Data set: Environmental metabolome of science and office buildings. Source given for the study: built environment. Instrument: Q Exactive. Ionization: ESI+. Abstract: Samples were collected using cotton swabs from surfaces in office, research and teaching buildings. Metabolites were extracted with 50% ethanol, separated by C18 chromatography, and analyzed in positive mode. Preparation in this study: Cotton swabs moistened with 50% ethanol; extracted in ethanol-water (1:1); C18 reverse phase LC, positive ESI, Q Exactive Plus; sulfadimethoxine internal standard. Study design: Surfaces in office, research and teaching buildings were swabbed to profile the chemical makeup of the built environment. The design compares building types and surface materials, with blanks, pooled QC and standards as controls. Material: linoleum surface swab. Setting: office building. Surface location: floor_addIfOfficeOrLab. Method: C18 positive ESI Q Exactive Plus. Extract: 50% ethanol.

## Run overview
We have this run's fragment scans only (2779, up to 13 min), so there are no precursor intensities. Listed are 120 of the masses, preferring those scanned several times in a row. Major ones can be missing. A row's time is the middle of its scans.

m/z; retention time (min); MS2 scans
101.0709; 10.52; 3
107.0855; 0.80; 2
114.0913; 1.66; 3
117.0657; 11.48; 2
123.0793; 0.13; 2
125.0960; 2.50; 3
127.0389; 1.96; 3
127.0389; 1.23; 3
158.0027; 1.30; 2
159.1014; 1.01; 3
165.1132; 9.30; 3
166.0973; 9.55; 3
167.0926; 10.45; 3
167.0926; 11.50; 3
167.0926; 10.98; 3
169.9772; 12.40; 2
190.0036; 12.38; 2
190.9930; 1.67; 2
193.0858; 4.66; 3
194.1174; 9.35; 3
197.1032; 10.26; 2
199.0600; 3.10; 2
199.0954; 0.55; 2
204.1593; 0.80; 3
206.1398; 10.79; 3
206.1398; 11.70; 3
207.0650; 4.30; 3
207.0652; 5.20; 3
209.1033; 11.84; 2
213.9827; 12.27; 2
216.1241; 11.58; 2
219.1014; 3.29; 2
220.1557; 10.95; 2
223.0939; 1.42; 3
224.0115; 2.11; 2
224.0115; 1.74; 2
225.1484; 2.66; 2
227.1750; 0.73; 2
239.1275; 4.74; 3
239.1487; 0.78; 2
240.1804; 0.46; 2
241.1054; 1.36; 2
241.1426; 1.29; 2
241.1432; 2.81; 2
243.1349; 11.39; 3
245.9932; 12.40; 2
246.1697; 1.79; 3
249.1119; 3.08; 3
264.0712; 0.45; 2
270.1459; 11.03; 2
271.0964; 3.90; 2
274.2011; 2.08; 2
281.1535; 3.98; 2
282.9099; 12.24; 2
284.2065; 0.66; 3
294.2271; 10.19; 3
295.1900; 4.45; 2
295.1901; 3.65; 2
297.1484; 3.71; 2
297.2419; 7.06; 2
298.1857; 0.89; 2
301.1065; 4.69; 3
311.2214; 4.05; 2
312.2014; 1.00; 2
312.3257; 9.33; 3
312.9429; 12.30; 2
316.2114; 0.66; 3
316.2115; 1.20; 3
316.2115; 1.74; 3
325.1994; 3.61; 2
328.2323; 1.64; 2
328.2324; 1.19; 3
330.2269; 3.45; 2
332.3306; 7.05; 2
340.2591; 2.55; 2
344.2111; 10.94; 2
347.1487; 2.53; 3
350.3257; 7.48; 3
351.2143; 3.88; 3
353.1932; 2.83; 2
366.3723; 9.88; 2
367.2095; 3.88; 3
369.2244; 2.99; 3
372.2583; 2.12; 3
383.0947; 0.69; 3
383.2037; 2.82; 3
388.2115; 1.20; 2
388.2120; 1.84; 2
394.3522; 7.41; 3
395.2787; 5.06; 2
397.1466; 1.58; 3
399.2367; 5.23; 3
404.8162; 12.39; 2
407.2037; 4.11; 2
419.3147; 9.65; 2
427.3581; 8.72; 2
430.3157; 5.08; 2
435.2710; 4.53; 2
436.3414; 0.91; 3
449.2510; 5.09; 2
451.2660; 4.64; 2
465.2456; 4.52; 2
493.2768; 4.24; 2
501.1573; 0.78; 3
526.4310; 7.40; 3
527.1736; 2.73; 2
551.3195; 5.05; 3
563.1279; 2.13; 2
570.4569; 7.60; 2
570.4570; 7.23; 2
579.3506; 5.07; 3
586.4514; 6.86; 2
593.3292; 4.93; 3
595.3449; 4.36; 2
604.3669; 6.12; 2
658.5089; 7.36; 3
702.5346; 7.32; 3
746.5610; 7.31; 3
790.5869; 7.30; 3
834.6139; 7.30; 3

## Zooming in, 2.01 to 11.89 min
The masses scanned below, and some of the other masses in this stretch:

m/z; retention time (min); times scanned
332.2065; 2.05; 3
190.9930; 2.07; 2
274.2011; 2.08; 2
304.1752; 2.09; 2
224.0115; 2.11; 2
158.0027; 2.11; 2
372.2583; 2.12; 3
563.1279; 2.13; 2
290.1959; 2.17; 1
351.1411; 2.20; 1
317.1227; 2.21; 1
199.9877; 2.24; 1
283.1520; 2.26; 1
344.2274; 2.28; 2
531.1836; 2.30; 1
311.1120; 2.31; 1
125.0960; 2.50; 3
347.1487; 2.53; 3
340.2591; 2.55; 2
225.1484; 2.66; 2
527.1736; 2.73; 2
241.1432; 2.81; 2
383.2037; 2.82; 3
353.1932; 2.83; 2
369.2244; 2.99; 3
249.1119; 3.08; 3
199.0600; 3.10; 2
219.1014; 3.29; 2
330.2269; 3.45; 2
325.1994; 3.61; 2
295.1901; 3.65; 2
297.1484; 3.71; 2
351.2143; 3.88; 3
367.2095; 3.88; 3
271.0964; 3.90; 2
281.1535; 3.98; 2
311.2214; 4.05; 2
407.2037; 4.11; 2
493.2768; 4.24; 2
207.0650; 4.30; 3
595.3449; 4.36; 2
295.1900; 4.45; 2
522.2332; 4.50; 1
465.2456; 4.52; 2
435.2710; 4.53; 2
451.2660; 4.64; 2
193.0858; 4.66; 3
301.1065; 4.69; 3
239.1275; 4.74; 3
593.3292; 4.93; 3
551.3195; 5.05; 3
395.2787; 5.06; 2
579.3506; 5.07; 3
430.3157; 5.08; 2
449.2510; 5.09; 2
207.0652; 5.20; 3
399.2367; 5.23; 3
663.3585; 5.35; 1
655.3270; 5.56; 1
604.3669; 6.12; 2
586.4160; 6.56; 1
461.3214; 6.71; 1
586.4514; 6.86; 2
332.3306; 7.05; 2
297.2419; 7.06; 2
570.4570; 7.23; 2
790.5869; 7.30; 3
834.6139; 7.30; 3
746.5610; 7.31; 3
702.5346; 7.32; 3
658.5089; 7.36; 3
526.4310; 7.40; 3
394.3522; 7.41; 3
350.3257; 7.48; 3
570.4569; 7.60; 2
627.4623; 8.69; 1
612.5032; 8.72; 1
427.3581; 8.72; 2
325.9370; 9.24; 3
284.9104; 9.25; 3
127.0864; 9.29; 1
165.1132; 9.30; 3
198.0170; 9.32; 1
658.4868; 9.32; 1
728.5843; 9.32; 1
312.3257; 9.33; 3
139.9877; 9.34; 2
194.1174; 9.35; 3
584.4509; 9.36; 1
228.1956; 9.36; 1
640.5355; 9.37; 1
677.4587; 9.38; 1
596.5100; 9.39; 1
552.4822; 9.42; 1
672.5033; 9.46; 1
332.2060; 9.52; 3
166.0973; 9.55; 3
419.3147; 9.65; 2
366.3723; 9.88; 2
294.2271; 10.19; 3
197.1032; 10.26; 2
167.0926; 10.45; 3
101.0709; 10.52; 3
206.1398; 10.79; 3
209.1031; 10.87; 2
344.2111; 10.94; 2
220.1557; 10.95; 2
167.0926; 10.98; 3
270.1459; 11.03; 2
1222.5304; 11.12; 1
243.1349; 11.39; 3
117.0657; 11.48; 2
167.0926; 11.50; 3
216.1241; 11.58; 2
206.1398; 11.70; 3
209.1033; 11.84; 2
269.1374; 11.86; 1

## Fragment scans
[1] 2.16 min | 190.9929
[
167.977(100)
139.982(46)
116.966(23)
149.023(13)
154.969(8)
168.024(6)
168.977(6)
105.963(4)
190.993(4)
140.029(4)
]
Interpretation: Likely inorganic or metal-containing ion.

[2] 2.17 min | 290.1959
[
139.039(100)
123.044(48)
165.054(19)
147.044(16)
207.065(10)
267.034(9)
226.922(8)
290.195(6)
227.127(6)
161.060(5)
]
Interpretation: Ion formula probably C14H28NO5+. A better scan would help confirm this.
Fragment ions: m/z 123.044 C7H7O2+ | m/z 139.039 C7H7O3+ | m/z 147.044 C9H7O2+ | m/z 227.127 C12H19O4+ | m/z 290.195 C14H28NO5+ (precursor)

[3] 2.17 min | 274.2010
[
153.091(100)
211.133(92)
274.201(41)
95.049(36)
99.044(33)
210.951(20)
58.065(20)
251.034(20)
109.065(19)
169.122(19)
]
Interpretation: Ion formula probably C14H28NO4+.
Fragment ions: m/z 95.049 C6H7O+ | m/z 99.044 C5H7O2+ | m/z 109.065 C7H9O+ | m/z 169.122 C10H17O2+ | m/z 211.133 C12H19O3+ | m/z 274.201 C14H28NO4+ (precursor)

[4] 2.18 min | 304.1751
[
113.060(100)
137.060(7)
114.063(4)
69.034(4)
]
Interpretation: Likely C=C(C)C(=O)OCCOCCOCCOC(=O)C(=C)C (C14H22O6, [M+NH4]+). Likely class: Carboxylic acids and derivatives.
Fragment ions: m/z 113.060 C6H9O2+ from *CCOC(=O)C(=C)C | m/z 137.060 C8H9O2+
Structure candidates for C14H22O6 [M+NH4]+, most likely first: C=C(C)C(=O)OCCOCCOCCOC(=O)C(=C)C 75% | other 25%

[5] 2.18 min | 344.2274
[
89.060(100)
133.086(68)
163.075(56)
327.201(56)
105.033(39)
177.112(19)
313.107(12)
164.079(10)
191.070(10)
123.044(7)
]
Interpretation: Likely heptaethylene glycol, OCCOCCOCCOCCOCCOCCOCCO (C14H30O8, [M+NH4]+). Likely class: Organooxygen compounds.
Fragment ions: m/z 89.060 C4H9O2+ from *CCOCCO | m/z 105.033 C7H5O+ | m/z 123.044 C7H7O2+ | m/z 133.086 C6H13O3+ from *CCOCCOCCO | m/z 163.075 C10H11O2+ | m/z 177.112 C8H17O4+ from *CCOCCOCCOCCO | m/z 327.201 C14H31O8+ loss of NH3
Structure candidates for C14H30O8 [M+NH4]+, most likely first: heptaethylene glycol, OCCOCCOCCOCCOCCOCCOCCO 86% | other 14%

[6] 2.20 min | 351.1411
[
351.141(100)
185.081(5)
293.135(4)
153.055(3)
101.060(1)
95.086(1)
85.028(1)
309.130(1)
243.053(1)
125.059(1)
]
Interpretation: Ion formula probably C16H24NaO7+.
Fragment ions: m/z 85.028 C4H5O2+ | m/z 95.086 C7H11+ | m/z 101.060 C5H9O2+ | m/z 125.059 C7H9O2+ | m/z 153.055 C8H9O3+ | m/z 185.081 C9H13O4+ | m/z 293.135 C14H22NaO5+ loss of C2H2O2 | m/z 309.130 C14H22NaO6+ loss of C2H2O | m/z 351.141 C16H24NaO7+ (precursor)

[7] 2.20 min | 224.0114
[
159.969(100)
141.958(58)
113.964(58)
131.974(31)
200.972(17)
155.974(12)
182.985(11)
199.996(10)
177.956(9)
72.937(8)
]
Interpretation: Likely iron adduct ion: FeC7H10N3O2+.

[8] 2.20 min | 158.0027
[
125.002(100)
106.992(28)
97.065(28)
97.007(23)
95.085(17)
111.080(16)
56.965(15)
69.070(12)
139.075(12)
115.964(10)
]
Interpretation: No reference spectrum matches. Formula: undetermined.

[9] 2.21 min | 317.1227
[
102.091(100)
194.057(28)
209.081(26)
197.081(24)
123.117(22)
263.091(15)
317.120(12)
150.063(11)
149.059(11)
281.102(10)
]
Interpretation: Likely formula C14H20O8 ([M+H]+, ion C14H21O8+).
Fragment ions: m/z 123.117 C9H15+ | m/z 149.059 C9H9O2+ | m/z 194.057 C10H10O4+• | m/z 197.081 C10H13O4+ | m/z 209.081 C11H13O4+ | m/z 263.091 C14H15O5+ loss of 3 H2O | m/z 281.102 C14H17O6+ loss of 2 H2O | m/z 317.120 C14H21O8+ (precursor)

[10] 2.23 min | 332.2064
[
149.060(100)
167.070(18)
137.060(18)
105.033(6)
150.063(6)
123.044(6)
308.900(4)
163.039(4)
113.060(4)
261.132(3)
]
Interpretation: Likely formula C16H26O6 ([M+NH4]+, ion C16H30NO6+). A better scan would help confirm this.
Fragment ions: m/z 105.033 C7H5O+ | m/z 123.044 C7H7O2+ | m/z 137.060 C8H9O2+ | m/z 149.060 C9H9O2+ | m/z 167.070 C9H11O3+

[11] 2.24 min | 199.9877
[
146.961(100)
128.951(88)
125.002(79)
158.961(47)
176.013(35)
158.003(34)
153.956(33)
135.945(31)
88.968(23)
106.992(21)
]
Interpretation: Likely iron adduct ion: FeC5H8N2O3+.

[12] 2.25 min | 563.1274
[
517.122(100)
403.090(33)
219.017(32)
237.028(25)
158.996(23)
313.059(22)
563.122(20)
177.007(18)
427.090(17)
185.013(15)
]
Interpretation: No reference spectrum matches. Formula: undetermined. Neutral losses: CH2O2 to 517.122.

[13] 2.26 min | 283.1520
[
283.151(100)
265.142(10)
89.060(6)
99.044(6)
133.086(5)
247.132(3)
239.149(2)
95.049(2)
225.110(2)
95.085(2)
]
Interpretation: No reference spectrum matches. Formula: undetermined. Neutral losses: H2O to 265.142. Low-mass fragments fit 133.086 C6H13O3+, 99.044 C5H7O2+, 95.085 C7H11+, 95.049 C6H7O+, 89.060 C4H9O2+. Often a marker: 133.086 (polyethylene glycol unit), 89.060 (polyethylene glycol unit); isomers are possible.

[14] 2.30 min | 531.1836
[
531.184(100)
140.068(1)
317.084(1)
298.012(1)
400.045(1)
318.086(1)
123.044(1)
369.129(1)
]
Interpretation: Ion formula probably C25H32NaO11+. A better scan would help confirm this.

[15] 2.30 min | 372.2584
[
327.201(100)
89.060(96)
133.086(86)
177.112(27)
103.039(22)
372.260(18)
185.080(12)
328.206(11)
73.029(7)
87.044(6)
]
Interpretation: Likely formula C16H34O8 ([M+NH4]+, ion C16H38NO8+). Likely class: Organooxygen compounds.
Fragment ions: m/z 73.029 C3H5O2+ | m/z 87.044 C4H7O2+ | m/z 89.060 C4H9O2+ | m/z 103.039 C4H7O3+ | m/z 133.086 C6H13O3+ | m/z 177.112 C8H17O4+ | m/z 185.080 C9H13O4+ | m/z 327.201 C14H31O8+ loss of C2H7N | m/z 372.260 C16H38NO8+ (precursor)

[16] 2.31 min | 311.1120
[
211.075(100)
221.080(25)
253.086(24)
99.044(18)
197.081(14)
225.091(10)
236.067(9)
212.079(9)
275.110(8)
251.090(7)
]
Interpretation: Ion formula probably C15H19O7+.
Fragment ions: m/z 99.044 C5H7O2+ | m/z 197.081 C10H13O4+ | m/z 211.075 C14H11O2+ | m/z 221.080 C12H13O4+ loss of C3H6O3 | m/z 251.090 C13H15O5+ loss of C2H4O2

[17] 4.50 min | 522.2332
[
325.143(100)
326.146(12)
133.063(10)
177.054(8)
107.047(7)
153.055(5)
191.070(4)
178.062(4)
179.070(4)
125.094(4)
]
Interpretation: Likely formula C26H32O10 ([M+NH4]+, ion C26H36NO10+).
Fragment ions: m/z 153.055 C8H9O3+ | m/z 177.054 C10H9O3+ | m/z 179.070 C10H11O3+ | m/z 191.070 C11H11O3+ | m/z 325.143 C20H21O4+
Structure candidates for C26H32O10 [M+NH4]+, most likely first: Myricatomentoside I, COc1c2ccc(c1OC1OC(CO)C(O)C(O)C1O)CCCCC(=O)CCc1ccc(O)c(c1)O2 15% | COc1cc2ccc1Oc1cc(ccc1O)CCC(OC1OC(CO)C(O)C(O)C1O)CC(=O)CC2 6% | other 79%

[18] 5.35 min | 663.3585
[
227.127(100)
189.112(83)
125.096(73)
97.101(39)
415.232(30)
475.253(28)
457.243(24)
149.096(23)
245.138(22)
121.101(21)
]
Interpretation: Ion formula probably C32H55O14+.
Fragment ions: m/z 97.101 C7H13+ | m/z 121.101 C9H13+ | m/z 125.096 C8H13O+ | m/z 149.096 C10H13O+ | m/z 189.112 C9H17O4+ | m/z 227.127 C12H19O4+ | m/z 245.138 C12H21O5+ | m/z 415.232 C21H35O8+ | m/z 457.243 C23H37O9+ | m/z 475.253 C23H39O10+

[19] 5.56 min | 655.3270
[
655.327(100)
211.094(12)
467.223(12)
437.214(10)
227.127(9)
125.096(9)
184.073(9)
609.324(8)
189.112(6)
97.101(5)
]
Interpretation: C32H45FN8O4P+ fits the precursor's mass; [M+H]+ of C32H44FN8O4P. Structure not assigned.
Fragment ions: m/z 97.101 C7H13+ | m/z 655.327 C32H45FN8O4P+ (precursor)

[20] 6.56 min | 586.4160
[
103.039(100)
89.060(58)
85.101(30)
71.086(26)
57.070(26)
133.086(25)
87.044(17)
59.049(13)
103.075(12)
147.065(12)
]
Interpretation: [M+NH4]+ of C28H56O11; a weak lead is CCCCCCCCCCOCCOCCOCCOCCOCCOCCOCCOCCOCC(=O)O or something close to it. Likely class: Carboxylic acids and derivatives.
Fragment ions: m/z 57.070 C4H9+ | m/z 59.049 C3H7O+ | m/z 71.086 C5H11+ | m/z 85.101 C6H13+ | m/z 87.044 C4H7O2+ | m/z 89.060 C4H9O2+ | m/z 103.039 C4H7O3+ | m/z 103.075 C5H11O2+ | m/z 133.086 C6H13O3+ | m/z 147.065 C6H11O4+

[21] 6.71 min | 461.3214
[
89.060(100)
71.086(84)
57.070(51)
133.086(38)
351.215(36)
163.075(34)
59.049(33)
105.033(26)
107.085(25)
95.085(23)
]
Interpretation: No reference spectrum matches. Ranked ion formulas (unconfirmed): C23H45N2O7+ 0.63. If C23H45N2O7+: assigned product ions: 163.075 C10H11O2+, 133.086 C6H13O3+, 107.085 C8H11+, 105.033 C7H5O+, 95.085 C7H11+, 89.060 C4H9O2+, 71.086 C5H11+, 59.049 C3H7O+, 57.070 C4H9+.

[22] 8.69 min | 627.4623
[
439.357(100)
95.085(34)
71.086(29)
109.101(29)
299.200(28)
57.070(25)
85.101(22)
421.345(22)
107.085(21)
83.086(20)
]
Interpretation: Composition C39H63O6+; not identified further. Likely class: Prenol lipids.
Fragment ions: m/z 57.070 C4H9+ | m/z 71.086 C5H11+ | m/z 83.086 C6H11+ | m/z 85.101 C6H13+ | m/z 95.085 C7H11+ | m/z 107.085 C8H11+ | m/z 109.101 C8H13+ | m/z 299.200 C20H27O2+ | m/z 421.345 C30H45O+ | m/z 439.357 C30H47O2+

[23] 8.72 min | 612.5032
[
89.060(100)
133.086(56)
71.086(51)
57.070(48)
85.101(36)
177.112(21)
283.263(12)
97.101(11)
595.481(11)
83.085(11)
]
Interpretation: Likely formula C32H66O9 ([M+NH4]+, ion C32H70NO9+).
Fragment ions: m/z 57.070 C4H9+ | m/z 71.086 C5H11+ | m/z 83.085 C6H11+ | m/z 85.101 C6H13+ | m/z 97.101 C7H13+ | m/z 283.263 C18H35O2+
Structure candidates for C32H66O9 [M+NH4]+, most likely first: CCCCCCCCCCCCCCCCOCCOCCOCCOCCOCCOCCOCCOCCO 43% | other 57%

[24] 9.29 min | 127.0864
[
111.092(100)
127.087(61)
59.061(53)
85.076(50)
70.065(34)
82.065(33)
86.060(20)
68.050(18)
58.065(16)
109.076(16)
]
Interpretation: Likely formula C6H10N2O ([M+H]+, ion C6H11N2O+).
Fragment ions: m/z 58.065 C3H8N+ loss of C3H3NO | m/z 59.061 C2H7N2+ loss of C4H4O | m/z 68.050 C4H6N+ loss of C2H5NO | m/z 70.065 C4H8N+ loss of C2H3NO | m/z 82.065 C5H8N+ loss of CH3NO | m/z 85.076 C4H9N2+ loss of C2H2O | m/z 86.060 C4H8NO+ loss of C2H3N | m/z 109.076 C6H9N2+ loss of H2O | m/z 127.087 C6H11N2O+ (precursor)

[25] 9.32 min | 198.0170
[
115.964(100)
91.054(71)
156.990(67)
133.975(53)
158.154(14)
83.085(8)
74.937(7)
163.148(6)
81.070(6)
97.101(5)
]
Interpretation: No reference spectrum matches. Formula: undetermined.

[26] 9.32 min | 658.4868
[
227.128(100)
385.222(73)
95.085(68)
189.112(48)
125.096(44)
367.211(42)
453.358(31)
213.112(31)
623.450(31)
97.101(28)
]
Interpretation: Ion formula probably C36H68NO9+.
Fragment ions: m/z 95.085 C7H11+ | m/z 97.101 C7H13+ | m/z 125.096 C8H13O+ | m/z 189.112 C9H17O4+ | m/z 213.112 C11H17O4+ | m/z 227.128 C12H19O4+ | m/z 385.222 C20H33O7+ | m/z 453.358 C27H49O5+ | m/z 623.450 C36H63O8+ loss of H2O + NH3

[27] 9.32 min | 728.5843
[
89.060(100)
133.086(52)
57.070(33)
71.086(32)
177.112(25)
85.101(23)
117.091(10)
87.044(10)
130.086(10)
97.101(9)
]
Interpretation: [M+NH4]+ of C38H78O11; a weak lead is CCCCCCCCCCCCCCCCCCOCCOCCOCCOCCOCCOCCOCCOCCOCCOCCO or something close to it. Likely class: Organooxygen compounds.
Fragment ions: m/z 57.070 C4H9+ | m/z 71.086 C5H11+ | m/z 85.101 C6H13+ | m/z 87.044 C4H7O2+ | m/z 97.101 C7H13+ | m/z 117.091 C6H13O2+

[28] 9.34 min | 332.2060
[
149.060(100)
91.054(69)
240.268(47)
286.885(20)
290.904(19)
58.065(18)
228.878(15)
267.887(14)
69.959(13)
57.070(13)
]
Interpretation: Ion formula probably C16H30NO6+. The call may need more than this one scan.
Fragment ions: m/z 57.070 C4H9+ | m/z 58.065 C3H8N+ | m/z 91.054 C7H7+ | m/z 149.060 C9H9O2+

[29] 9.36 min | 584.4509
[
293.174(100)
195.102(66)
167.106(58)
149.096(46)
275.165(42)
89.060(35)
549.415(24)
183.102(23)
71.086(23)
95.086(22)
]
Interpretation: Ion formula probably C33H62NO7+.
Fragment ions: m/z 71.086 C5H11+ | m/z 95.086 C7H11+ | m/z 149.096 C10H13O+ | m/z 167.106 C10H15O2+ | m/z 183.102 C10H15O3+ | m/z 195.102 C11H15O3+ | m/z 293.174 C17H25O4+ | m/z 549.415 C33H57O6+ loss of H2O + NH3

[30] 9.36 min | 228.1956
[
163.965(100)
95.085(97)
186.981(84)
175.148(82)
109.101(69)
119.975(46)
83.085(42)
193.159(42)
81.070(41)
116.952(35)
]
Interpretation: Composition C13H26NO2+; not identified further.
Fragment ions: m/z 81.070 C6H9+ | m/z 83.085 C6H11+ | m/z 95.085 C7H11+ | m/z 109.101 C8H13+ | m/z 175.148 C13H19+ loss of 2 H2O + NH3 | m/z 193.159 C13H21O+ loss of H2O + NH3

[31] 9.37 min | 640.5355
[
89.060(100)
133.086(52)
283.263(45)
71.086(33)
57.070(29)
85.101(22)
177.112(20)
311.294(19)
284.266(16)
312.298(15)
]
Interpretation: [M+NH4]+ of C34H70O9; a weak lead is CCCCCCCCCCCCCCCCCCOCCOCCOCCOCCOCCOCCOCCOCCO or something close to it. Likely class: Organooxygen compounds.
Fragment ions: m/z 57.070 C4H9+ | m/z 71.086 C5H11+ | m/z 85.101 C6H13+ | m/z 283.263 C18H35O2+ | m/z 311.294 C20H39O2+
Structure candidates for C34H70O9 [M+NH4]+, most likely first: CCCCCCCCCCCCCCCCCCOCCOCCOCCOCCOCCOCCOCCOCCO 37% | other 63%

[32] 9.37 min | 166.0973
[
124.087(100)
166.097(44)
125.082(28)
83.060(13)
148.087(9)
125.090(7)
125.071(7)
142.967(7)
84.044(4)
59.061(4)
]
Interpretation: Likely formula C8H11N3O ([M+H]+, ion C8H12N3O+).
Fragment ions: m/z 59.061 C2H7N2+ | m/z 83.060 C4H7N2+ loss of C4H5NO | m/z 84.044 C4H6NO+ loss of C4H6N2 | m/z 124.087 C6H10N3+ loss of C2H2O | m/z 125.071 C6H9N2O+ loss of C2H3N | m/z 148.087 C8H10N3+ loss of H2O | m/z 166.097 C8H12N3O+ (precursor)
Structure candidates for C8H11N3O [M+H]+, most likely first: N-(2,5-dimethylpyrimidin-4-yl)acetamide, CC(=O)Nc1nc(C)ncc1C (in silico) 9% | CC(=O)Nc1cnc(C)nc1C (in silico) 4% | CC(=O)Nc1nc(C)cnc1C (in silico) 4% | other 83%

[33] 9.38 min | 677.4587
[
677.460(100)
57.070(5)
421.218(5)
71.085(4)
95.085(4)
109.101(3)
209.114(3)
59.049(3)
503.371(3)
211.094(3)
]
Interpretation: Ion formula probably C37H66NaO9+.
Fragment ions: m/z 57.070 C4H9+ | m/z 59.049 C3H7O+ | m/z 71.085 C5H11+ | m/z 95.085 C7H11+ | m/z 109.101 C8H13+ | m/z 209.114 C10H18NaO3+ | m/z 211.094 C9H16NaO4+ | m/z 503.371 C29H52NaO5+ | m/z 677.460 C37H66NaO9+ (precursor)

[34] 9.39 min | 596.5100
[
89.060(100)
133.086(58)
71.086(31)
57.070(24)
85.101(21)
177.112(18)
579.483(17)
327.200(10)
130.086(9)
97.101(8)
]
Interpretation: [M+NH4]+ of C32H66O8; a weak lead is CCCCCCCCCCCCCCCCCCOCCOCCOCCOCCOCCOCCOCCO or something close to it. Likely class: Organooxygen compounds.
Fragment ions: m/z 57.070 C4H9+ | m/z 71.086 C5H11+ | m/z 85.101 C6H13+ | m/z 97.101 C7H13+ | m/z 327.200 C14H31O8+ | m/z 579.483 C32H67O8+ loss of NH3

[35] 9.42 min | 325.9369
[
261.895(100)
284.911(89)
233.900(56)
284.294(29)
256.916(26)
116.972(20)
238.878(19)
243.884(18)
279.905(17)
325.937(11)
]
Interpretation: Likely inorganic or metal-containing ion.

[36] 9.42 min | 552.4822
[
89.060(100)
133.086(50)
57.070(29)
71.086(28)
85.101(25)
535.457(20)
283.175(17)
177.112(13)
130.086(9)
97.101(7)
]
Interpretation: [M+NH4]+ of C30H62O7; a weak lead is CCCCCCCCCCCCCCCCCCOCCOCCOCCOCCOCCOCCO or something close to it. Likely class: Organooxygen compounds.
Fragment ions: m/z 57.070 C4H9+ | m/z 71.086 C5H11+ | m/z 85.101 C6H13+ | m/z 97.101 C7H13+ | m/z 283.175 C12H27O7+ | m/z 535.457 C30H63O7+ loss of NH3

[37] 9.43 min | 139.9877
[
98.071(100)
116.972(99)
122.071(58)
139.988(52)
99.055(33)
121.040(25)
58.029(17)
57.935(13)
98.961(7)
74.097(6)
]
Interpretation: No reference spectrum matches. Formula: undetermined.

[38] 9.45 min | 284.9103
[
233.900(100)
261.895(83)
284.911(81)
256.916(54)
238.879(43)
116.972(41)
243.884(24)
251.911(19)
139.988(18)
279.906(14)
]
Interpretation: Likely inorganic or metal-containing ion.

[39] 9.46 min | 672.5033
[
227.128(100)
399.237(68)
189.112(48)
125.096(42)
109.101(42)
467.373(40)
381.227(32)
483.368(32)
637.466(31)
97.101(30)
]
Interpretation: Ion formula probably C37H70NO9+.
Fragment ions: m/z 97.101 C7H13+ | m/z 109.101 C8H13+ | m/z 125.096 C8H13O+ | m/z 189.112 C9H17O4+ | m/z 227.128 C12H19O4+ | m/z 399.237 C21H35O7+ | m/z 467.373 C28H51O5+ | m/z 483.368 C28H51O6+ | m/z 637.466 C37H65O8+ loss of H2O + NH3

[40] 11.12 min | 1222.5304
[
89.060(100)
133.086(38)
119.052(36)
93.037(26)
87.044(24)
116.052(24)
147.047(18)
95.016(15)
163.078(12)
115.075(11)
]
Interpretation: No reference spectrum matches. Formula: undetermined. Low-mass fragments fit 133.086 C6H13O3+, 115.075 C6H11O2+, 89.060 C4H9O2+, 87.044 C4H7O2+. Often a marker: 133.086 (polyethylene glycol unit), 89.060 (polyethylene glycol unit); isomers are possible.

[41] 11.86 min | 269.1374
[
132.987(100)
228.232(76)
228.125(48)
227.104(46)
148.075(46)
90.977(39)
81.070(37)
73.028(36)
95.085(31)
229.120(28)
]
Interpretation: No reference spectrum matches. Formula: undetermined. Low-mass fragments fit 95.085 C7H11+, 81.070 C6H9+, 73.028 C3H5O2+.

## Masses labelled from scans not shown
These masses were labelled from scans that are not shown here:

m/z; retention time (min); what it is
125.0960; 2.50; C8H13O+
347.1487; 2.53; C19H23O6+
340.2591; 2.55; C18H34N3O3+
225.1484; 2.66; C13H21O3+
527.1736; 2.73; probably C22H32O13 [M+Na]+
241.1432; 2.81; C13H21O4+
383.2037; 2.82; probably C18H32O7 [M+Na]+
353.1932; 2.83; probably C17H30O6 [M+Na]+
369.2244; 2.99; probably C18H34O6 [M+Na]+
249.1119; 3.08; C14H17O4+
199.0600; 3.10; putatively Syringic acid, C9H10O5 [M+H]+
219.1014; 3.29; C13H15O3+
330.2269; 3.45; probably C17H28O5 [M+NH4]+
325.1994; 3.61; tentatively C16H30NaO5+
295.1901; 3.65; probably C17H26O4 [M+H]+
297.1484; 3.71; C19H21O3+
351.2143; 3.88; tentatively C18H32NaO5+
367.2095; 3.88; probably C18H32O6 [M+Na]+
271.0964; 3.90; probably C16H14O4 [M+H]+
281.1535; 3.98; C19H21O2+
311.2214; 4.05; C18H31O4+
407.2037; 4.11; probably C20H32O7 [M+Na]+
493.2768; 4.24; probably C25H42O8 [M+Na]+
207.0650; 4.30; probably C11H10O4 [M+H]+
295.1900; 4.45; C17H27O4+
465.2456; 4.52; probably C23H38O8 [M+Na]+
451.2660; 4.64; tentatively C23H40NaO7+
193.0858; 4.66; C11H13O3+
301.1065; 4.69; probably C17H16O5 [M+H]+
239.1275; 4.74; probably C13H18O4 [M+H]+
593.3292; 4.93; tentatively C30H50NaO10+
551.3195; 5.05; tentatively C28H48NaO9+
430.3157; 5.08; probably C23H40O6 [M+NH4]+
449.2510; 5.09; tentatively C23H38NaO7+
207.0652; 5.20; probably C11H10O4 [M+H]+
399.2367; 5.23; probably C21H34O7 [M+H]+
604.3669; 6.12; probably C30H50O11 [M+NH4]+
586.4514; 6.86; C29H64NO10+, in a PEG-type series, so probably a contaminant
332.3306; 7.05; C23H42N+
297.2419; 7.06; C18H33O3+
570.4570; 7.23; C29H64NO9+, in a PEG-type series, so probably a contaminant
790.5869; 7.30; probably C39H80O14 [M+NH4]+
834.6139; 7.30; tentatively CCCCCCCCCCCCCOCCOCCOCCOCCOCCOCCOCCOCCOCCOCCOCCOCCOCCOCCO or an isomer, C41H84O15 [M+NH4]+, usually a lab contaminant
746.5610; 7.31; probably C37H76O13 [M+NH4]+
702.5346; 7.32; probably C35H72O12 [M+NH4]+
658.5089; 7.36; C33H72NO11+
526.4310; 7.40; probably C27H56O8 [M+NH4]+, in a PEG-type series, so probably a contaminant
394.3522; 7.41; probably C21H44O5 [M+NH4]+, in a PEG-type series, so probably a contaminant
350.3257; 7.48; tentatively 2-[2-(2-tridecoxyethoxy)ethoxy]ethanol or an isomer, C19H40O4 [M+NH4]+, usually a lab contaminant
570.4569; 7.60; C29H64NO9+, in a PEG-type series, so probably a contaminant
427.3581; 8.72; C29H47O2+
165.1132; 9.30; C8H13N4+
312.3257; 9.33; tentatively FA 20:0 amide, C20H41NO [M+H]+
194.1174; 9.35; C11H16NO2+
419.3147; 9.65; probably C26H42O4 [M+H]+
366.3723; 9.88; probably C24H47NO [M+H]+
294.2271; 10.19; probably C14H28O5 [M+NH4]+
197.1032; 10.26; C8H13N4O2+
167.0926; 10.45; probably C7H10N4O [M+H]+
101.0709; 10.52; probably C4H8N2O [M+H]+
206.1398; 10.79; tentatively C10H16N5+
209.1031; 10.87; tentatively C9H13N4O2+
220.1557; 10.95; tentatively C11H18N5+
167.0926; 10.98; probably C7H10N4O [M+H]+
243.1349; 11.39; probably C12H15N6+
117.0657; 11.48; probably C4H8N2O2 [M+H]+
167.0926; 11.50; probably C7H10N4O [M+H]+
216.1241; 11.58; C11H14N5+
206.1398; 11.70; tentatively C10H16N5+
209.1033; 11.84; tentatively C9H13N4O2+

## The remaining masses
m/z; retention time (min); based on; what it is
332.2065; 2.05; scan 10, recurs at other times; probably C16H26O6 [M+NH4]+ (perhaps background, or a peak's tail)
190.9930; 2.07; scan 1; probably an inorganic or metal-containing ion
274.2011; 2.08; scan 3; tentatively C14H28NO4+
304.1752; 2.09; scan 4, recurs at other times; likely C=C(C)C(=O)OCCOCCOCCOC(=O)C(=C)C, C14H22O6 [M+NH4]+, usually a lab contaminant (perhaps background, or a peak's tail)
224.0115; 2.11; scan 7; probably an iron adduct ion
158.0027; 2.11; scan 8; unassigned
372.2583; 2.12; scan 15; probably C16H34O8 [M+NH4]+
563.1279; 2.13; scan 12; unassigned
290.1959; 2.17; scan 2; tentatively C14H28NO5+
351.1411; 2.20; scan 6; tentatively C16H24NaO7+
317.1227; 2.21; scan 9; probably C14H20O8 [M+H]+
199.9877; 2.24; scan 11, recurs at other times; probably an iron adduct ion (perhaps background, or a peak's tail)
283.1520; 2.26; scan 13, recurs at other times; unassigned (perhaps background, or a peak's tail)
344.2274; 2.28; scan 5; likely heptaethylene glycol, C14H30O8 [M+NH4]+, usually a lab contaminant
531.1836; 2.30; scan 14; tentatively C25H32NaO11+
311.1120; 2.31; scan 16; tentatively C15H19O7+
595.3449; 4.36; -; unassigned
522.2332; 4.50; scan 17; probably C26H32O10 [M+NH4]+
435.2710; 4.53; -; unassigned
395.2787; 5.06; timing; probably [M+H-H2O]+ of the molecule that gives 430.3157 (C23H40O6)
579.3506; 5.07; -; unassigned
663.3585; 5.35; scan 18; tentatively C32H55O14+
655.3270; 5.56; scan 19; probably C32H44FN8O4P [M+H]+
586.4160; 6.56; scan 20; tentatively CCCCCCCCCCOCCOCCOCCOCCOCCOCCOCCOCCOCC(=O)O or an isomer, C28H56O11 [M+NH4]+, usually a lab contaminant
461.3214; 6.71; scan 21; unassigned
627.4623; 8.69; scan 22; C39H63O6+
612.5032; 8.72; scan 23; probably C32H66O9 [M+NH4]+, in a PEG-type series, so probably a contaminant
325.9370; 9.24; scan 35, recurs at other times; probably an inorganic or metal-containing ion (perhaps background, or a peak's tail)
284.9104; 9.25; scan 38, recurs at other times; probably an inorganic or metal-containing ion (perhaps background, or a peak's tail)
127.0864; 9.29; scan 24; probably C6H10N2O [M+H]+
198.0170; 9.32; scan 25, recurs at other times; unassigned (perhaps background, or a peak's tail)
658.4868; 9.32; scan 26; tentatively C36H68NO9+
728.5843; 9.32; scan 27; tentatively CCCCCCCCCCCCCCCCCCOCCOCCOCCOCCOCCOCCOCCOCCOCCOCCO or an isomer, C38H78O11 [M+NH4]+, usually a lab contaminant
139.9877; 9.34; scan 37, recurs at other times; unassigned (perhaps background, or a peak's tail)
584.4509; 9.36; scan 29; tentatively C33H62NO7+
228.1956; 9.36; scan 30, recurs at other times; C13H26NO2+ (perhaps background, or a peak's tail)
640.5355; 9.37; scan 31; tentatively CCCCCCCCCCCCCCCCCCOCCOCCOCCOCCOCCOCCOCCOCCO or an isomer, C34H70O9 [M+NH4]+, usually a lab contaminant
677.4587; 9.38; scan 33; tentatively C37H66NaO9+
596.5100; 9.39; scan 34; tentatively CCCCCCCCCCCCCCCCCCOCCOCCOCCOCCOCCOCCOCCO or an isomer, C32H66O8 [M+NH4]+, usually a lab contaminant
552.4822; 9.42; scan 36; tentatively CCCCCCCCCCCCCCCCCCOCCOCCOCCOCCOCCOCCO or an isomer, C30H62O7 [M+NH4]+, usually a lab contaminant
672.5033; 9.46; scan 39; tentatively C37H70NO9+
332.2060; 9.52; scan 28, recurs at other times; tentatively C16H30NO6+ (perhaps background, or a peak's tail)
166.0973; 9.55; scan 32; probably C8H11N3O [M+H]+
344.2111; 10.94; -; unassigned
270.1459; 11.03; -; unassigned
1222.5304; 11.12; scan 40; unassigned
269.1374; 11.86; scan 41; unassigned

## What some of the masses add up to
- At 5.08 min, 2 masses probably come from one molecule, C23H40O6: 430.3157 [M+NH4]+ and 395.2787 [M+H-H2O]+.